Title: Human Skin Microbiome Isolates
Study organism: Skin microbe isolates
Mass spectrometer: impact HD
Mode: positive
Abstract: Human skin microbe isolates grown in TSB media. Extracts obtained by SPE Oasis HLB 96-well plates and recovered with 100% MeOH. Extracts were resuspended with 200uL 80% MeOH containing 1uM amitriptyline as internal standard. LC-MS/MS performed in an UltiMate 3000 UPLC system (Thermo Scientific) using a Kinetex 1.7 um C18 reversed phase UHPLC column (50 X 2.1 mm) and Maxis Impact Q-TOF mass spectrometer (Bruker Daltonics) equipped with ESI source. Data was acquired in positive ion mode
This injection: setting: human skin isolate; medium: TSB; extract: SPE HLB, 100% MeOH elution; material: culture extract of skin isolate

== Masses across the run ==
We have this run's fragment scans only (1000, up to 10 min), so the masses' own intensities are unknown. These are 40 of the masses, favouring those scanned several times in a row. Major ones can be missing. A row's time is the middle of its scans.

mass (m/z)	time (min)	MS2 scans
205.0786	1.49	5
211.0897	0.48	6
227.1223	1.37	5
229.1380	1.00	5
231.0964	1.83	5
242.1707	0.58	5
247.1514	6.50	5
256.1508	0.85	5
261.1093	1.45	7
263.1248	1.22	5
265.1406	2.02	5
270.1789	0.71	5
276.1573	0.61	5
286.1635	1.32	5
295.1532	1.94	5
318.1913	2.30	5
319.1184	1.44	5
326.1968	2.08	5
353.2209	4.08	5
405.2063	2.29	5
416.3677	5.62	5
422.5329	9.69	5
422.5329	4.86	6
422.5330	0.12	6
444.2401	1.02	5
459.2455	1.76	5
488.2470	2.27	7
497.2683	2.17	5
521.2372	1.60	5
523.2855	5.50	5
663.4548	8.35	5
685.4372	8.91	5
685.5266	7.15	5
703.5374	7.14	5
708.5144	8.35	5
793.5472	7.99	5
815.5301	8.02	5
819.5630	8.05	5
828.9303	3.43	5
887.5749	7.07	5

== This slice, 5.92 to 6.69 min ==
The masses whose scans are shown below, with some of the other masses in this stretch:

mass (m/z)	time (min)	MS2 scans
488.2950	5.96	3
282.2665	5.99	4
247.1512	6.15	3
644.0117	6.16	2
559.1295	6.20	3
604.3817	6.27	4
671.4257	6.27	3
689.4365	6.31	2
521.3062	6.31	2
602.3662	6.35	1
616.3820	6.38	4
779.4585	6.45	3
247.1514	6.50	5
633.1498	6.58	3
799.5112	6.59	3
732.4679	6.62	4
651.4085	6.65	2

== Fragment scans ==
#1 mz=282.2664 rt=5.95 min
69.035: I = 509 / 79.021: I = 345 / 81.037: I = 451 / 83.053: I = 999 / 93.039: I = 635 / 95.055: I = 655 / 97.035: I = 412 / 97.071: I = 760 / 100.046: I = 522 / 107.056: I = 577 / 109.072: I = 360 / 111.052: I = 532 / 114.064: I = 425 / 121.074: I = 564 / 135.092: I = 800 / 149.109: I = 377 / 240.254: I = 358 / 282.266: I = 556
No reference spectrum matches. No formula scored well. Mass differences fit C2H2O to 240.254.

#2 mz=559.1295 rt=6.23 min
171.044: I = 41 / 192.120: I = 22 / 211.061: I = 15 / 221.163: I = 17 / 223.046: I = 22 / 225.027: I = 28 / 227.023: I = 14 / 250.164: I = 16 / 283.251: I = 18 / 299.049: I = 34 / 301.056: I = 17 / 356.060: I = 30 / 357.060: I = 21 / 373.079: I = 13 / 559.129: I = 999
Tentative composition C26H25ClN6NaO3S+. This scan alone may not settle the call.
Chance of each structure for C26H25ClN6O3S [M+Na]+: N#CCCN(C1CCCC1)S(=O)(=O)c1ccc(Nc2ncc3c(n2)-c2ccc(Cl)cc2NC(=O)C3)cc1 0.08; [C-]#[N+]CCN(C1CCCC1)S(=O)(=O)c1ccc(Nc2ncc3c(n2)-c2ccc(Cl)cc2NC(=O)C3)cc1 0.03; none of these 0.89

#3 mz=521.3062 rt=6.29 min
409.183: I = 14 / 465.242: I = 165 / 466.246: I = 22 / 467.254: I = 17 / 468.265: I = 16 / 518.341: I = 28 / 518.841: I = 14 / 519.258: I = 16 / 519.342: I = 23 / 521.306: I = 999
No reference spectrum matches. Formula candidates: C36H41O3+, score 0.08. Mass differences fit C4H8 to 465.242.

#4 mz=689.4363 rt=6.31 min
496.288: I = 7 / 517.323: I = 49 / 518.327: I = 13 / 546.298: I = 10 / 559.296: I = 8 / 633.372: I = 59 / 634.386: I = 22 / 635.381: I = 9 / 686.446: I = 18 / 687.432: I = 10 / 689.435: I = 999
Tentative composition C34H67NaO10P+. This scan alone may not settle the call.

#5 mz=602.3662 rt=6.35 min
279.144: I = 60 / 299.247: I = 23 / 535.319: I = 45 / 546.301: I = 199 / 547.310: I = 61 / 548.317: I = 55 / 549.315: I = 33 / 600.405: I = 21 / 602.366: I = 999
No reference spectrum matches. Formula candidates: C29H52N3O10+, score 0.21.

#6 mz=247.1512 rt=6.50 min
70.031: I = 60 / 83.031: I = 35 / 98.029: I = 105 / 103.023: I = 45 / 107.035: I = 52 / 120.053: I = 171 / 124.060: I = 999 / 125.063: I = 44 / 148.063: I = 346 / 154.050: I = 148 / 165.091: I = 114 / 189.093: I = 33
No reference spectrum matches. No formula scored well.

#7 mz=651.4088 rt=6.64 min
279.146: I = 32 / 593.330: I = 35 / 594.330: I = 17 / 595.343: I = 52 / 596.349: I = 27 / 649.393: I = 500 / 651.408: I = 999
Tentative composition C34H60NaO10+. This scan alone may not settle the call.

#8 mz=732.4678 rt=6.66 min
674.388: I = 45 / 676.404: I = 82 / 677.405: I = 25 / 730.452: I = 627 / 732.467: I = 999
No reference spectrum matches. Formula candidates: C41H66NO10+, score 0.09. Mass differences fit C4H8 to 676.404.

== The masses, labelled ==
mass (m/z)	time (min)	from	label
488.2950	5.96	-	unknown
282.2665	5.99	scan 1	unknown
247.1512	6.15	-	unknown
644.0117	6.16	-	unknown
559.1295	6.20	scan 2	tentatively C26H25ClN6NaO3S+
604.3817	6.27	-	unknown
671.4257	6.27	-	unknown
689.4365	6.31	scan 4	tentatively C34H67NaO10P+
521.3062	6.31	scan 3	unknown
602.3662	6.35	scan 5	unknown
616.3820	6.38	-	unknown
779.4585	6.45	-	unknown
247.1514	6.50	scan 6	unknown
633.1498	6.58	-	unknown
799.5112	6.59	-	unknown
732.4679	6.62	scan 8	unknown
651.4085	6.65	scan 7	tentatively C34H60NaO10+